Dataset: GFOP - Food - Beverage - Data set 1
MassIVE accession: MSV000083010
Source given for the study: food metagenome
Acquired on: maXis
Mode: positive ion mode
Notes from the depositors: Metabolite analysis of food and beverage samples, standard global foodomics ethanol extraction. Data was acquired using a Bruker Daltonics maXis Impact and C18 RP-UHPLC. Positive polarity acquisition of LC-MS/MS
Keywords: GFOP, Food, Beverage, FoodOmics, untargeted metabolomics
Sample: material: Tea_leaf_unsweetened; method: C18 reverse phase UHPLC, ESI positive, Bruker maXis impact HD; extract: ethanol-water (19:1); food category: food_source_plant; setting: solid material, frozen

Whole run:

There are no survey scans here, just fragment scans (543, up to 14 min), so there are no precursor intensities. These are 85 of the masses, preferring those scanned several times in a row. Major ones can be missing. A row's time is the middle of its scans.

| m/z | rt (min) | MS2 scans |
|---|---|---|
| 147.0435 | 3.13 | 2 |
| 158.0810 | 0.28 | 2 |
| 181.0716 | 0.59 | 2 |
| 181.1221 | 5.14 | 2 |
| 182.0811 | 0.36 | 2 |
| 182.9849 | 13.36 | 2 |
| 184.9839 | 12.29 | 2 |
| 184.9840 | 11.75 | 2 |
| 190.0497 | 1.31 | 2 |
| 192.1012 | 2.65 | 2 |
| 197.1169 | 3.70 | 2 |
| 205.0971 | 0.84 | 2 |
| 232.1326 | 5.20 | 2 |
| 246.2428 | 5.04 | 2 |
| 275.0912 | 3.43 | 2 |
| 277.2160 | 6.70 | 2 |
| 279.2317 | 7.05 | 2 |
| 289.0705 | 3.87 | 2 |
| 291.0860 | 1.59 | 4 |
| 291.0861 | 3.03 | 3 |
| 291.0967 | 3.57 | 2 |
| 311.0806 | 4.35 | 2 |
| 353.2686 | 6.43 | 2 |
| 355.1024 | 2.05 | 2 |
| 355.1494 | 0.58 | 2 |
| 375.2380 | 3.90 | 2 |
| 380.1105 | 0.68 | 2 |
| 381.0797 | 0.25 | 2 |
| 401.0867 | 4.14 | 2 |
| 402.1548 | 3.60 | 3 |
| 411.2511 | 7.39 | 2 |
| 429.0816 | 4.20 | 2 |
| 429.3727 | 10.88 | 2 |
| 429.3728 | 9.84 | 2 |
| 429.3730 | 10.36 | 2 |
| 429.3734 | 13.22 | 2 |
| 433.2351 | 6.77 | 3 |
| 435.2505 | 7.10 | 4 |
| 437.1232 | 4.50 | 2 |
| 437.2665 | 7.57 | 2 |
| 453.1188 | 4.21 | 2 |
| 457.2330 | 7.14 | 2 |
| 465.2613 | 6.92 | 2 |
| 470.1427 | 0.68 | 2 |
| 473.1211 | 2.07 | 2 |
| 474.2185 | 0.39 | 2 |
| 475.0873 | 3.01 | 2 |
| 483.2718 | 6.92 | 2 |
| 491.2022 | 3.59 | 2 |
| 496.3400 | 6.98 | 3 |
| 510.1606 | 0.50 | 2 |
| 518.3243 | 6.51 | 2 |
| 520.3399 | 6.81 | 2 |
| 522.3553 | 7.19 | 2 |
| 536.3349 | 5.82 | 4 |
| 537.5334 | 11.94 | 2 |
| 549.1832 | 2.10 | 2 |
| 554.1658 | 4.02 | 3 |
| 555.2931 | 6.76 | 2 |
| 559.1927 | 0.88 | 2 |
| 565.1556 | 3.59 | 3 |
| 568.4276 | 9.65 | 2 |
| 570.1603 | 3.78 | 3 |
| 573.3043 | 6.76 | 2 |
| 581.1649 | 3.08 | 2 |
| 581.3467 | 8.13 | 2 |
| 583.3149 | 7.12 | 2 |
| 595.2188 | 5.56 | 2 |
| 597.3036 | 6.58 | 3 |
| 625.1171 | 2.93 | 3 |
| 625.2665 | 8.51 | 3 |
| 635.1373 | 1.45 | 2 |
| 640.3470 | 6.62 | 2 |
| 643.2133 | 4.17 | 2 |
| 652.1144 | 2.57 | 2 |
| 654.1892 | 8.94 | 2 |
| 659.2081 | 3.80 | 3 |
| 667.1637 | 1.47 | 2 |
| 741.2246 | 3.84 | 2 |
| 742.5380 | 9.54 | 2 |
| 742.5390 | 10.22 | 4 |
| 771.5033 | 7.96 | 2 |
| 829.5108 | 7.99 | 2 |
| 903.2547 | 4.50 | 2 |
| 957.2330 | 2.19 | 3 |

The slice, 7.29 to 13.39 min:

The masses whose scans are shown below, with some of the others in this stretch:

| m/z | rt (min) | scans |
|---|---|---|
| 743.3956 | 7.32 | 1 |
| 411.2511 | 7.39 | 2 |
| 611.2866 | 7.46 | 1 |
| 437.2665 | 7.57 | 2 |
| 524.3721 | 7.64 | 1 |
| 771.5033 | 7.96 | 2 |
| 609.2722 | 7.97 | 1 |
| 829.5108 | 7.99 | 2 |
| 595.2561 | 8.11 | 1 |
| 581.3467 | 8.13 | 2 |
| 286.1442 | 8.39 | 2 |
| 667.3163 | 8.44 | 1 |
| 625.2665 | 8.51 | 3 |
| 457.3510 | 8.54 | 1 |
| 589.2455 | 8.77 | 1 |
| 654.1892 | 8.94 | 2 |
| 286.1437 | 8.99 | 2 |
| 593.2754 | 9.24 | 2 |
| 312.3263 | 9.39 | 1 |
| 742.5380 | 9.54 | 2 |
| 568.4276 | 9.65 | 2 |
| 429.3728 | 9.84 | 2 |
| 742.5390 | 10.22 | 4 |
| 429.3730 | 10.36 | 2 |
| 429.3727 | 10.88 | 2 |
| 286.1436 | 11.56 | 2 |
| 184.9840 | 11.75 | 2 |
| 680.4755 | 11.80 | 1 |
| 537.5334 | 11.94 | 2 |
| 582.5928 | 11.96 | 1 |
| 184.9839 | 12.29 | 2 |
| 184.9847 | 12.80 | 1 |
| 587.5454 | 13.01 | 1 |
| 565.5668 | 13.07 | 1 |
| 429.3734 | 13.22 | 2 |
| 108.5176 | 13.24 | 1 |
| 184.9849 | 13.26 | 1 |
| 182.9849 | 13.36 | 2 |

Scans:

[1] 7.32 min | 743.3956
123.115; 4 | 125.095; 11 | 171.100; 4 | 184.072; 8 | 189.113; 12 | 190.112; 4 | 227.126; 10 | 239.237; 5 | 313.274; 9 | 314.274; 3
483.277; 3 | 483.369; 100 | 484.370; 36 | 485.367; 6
Fragments: 483.369 C28H51O6+, 313.274 C19H37O3+, 239.237 C16H31O+, 227.126 C12H19O4+, 125.095 C8H13O+. A weak lead: PI 25:1;O2, C34H63O15P, [M+H]+.

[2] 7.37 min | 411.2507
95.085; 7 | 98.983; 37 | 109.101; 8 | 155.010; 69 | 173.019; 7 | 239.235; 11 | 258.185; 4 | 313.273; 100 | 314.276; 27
Neutral losses: H3PO4 to 313.273. Fragment formulas: 313.273 C19H37O3+, 155.010 C3H8O5P+. Likely the lipid LPA 16:0 (C19H39O7P, [M+H]+).

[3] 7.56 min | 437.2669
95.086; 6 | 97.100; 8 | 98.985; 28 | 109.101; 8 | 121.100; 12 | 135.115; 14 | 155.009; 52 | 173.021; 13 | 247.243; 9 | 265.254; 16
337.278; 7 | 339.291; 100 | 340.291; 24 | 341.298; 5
Fragments: 173.021 C3H10O6P+, 155.009 C3H8O5P+, 121.100 C9H13+. Lipid LPA 18:1 (C21H41O7P, [M+H]+), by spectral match. The chain is known only by its carbons and double bonds. Class: lysophosphatidic acid.

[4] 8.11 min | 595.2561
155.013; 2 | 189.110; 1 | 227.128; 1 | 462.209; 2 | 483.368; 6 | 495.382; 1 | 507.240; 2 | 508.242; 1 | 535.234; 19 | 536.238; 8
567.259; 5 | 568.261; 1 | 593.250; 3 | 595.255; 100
Neutral losses: CO to 567.259, C2H4O2 to 535.234. No formula scored well. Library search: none.

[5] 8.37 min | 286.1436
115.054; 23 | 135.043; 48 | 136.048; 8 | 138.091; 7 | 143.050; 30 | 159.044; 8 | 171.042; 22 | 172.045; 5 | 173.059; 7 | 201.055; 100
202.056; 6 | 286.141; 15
Assigned product ions: 201.055 C12H9O3+, 143.050 C10H7O+, 135.043 C8H7O2+. [M+H]+, C17H19NO3, O=C(C=CC=Cc1ccc2c(c1)OCO2)N1CCCCC1, Piperine [level 2]. Compound class: Alkaloids and derivatives.

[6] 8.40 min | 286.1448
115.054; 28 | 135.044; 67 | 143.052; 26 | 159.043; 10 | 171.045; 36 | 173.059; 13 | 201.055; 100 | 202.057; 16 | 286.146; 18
Assigned ions: 201.055 C12H9O3+, 135.044 C8H7O2+, 115.054 C9H7+. Piperine, C17H19NO3, [M+H]+, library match (level 2). SMILES O=C(C=CC=Cc1ccc2c(c1)OCO2)N1CCCCC1 Isomers are not excluded. Compound class: Alkaloids and derivatives.

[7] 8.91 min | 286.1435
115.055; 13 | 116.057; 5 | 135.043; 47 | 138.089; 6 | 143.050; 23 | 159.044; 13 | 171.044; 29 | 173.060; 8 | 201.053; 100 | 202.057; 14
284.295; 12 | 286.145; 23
The precursor loses C5H11N (piperidine) to 201.053. Level 2: Piperine | C17H19NO3 | [M+H]+ | O=C(C=CC=Cc1ccc2c(c1)OCO2)N1CCCCC1. (Alkaloids and derivatives)

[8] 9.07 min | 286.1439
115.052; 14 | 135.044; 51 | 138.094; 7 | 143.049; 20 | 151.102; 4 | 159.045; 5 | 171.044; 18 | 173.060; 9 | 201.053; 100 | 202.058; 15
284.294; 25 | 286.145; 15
Neutral losses: C5H11N (piperidine) to 201.053. Level 2: Piperine | C17H19NO3 | [M+H]+ | O=C(C=CC=Cc1ccc2c(c1)OCO2)N1CCCCC1. (Alkaloids and derivatives)

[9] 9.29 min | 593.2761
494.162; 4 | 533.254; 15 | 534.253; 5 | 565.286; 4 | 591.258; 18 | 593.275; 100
Neutral losses: C2H4O2 to 533.254. Ion formula probably C35H37N4O5+.

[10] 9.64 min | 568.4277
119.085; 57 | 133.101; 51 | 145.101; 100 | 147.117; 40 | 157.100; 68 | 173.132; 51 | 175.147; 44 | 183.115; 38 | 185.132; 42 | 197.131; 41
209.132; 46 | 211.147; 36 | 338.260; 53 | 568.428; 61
Small ions: 173.132 C13H17+, 157.100 C12H13+, 145.101 C11H13+, 133.101 C10H13+, 119.085 C9H11+. No formula scored well. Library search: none.

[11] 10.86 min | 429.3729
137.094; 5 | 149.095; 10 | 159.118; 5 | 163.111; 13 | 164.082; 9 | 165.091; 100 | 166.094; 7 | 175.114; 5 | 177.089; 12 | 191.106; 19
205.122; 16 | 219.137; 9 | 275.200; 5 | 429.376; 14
Fragment formulas: 219.137 C14H19O2+, 205.122 C13H17O2+, 191.106 C12H15O2+, 165.091 C10H13O2+, 163.111 C11H15O+, 149.095 C10H13O+. Ion C29H49O2+, likely [M+H]+ of C29H48O2; structure open. Likely class: Prenol lipids.

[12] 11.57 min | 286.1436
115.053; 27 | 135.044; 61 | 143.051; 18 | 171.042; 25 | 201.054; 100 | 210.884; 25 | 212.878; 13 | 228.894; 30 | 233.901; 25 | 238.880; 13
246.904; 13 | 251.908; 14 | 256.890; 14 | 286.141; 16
Composition C17H20NO3+; not identified further.

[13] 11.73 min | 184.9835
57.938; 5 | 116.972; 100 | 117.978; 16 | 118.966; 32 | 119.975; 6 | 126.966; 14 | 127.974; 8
Reads as inorganic or metal-containing ion.

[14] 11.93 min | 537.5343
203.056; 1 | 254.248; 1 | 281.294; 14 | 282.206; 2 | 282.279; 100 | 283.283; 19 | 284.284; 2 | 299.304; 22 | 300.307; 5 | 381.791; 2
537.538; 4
Fragments: 299.304 C18H39N2O+, 282.279 C18H36NO+, 281.294 C18H37N2+. Tentatively N-[2-(hexadecanoylamino)ethyl]hexadecanamide, CCCCCCCCCCCCCCCC(=O)NCCNC(=O)CCCCCCCCCCCCCCC or a related isomer (C34H68N2O2, [M+H]+). Likely class: Fatty Acyls.

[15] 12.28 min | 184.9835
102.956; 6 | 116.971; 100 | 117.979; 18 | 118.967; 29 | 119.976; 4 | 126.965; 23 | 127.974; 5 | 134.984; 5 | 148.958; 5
Reads as inorganic or metal-containing ion.

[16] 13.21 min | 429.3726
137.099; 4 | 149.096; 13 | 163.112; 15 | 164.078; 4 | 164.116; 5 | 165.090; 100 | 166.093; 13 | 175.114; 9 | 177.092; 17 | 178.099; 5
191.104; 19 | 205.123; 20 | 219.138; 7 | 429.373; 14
Composition C29H49O2+; not identified further. Likely class: Prenol lipids. This scan alone may not settle the call.

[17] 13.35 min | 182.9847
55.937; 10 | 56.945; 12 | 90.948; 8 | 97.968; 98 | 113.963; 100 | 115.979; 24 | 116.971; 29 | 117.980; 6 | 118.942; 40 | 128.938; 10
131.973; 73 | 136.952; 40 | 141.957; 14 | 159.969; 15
Reads as inorganic or metal-containing ion.

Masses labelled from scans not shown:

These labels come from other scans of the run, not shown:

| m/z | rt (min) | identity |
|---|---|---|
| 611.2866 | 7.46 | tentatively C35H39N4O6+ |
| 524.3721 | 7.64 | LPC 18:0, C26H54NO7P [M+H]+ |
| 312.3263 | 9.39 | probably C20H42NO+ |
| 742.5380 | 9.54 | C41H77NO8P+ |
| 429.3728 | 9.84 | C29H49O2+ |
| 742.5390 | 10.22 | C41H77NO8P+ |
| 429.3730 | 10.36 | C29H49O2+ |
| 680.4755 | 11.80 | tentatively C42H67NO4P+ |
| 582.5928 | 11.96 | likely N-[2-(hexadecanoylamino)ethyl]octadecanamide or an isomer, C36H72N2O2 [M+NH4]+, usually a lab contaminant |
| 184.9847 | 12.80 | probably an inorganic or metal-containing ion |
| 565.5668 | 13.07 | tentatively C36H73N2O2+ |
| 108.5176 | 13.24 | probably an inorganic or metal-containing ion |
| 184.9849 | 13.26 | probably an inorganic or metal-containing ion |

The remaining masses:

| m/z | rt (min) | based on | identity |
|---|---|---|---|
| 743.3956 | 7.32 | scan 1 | tentatively PI 25:1;O2, C34H63O15P [M+H]+ |
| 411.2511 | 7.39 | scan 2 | likely LPA 16:0, C19H39O7P [M+H]+ |
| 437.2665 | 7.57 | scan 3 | putatively LPA 18:1, C21H41O7P [M+H]+ |
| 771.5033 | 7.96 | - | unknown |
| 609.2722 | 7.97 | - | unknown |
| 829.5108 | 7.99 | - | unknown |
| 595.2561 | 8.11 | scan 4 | unknown |
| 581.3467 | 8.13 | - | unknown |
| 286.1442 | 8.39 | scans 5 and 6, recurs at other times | putatively Piperine, C17H19NO3 [M+H]+ (perhaps background, or a peak's tail) |
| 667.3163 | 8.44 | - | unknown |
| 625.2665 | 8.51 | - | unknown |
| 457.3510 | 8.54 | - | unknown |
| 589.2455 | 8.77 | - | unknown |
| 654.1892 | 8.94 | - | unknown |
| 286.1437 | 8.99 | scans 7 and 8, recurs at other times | putatively Piperine, C17H19NO3 [M+H]+ (perhaps background, or a peak's tail) |
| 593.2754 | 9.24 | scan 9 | tentatively C35H37N4O5+ |
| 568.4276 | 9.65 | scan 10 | unknown |
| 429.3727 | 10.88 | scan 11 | probably C29H48O2 [M+H]+ |
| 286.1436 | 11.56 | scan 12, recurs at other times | probably C17H20NO3+ (perhaps background, or a peak's tail) |
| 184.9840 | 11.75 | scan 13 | probably an inorganic or metal-containing ion |
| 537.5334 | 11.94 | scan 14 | tentatively N-[2-(hexadecanoylamino)ethyl]hexadecanamide or an isomer, C34H68N2O2 [M+H]+, usually a lab contaminant |
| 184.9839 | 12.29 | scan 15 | probably an inorganic or metal-containing ion |
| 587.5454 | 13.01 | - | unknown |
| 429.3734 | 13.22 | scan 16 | probably C29H49O2+ |
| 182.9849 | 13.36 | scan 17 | probably an inorganic or metal-containing ion |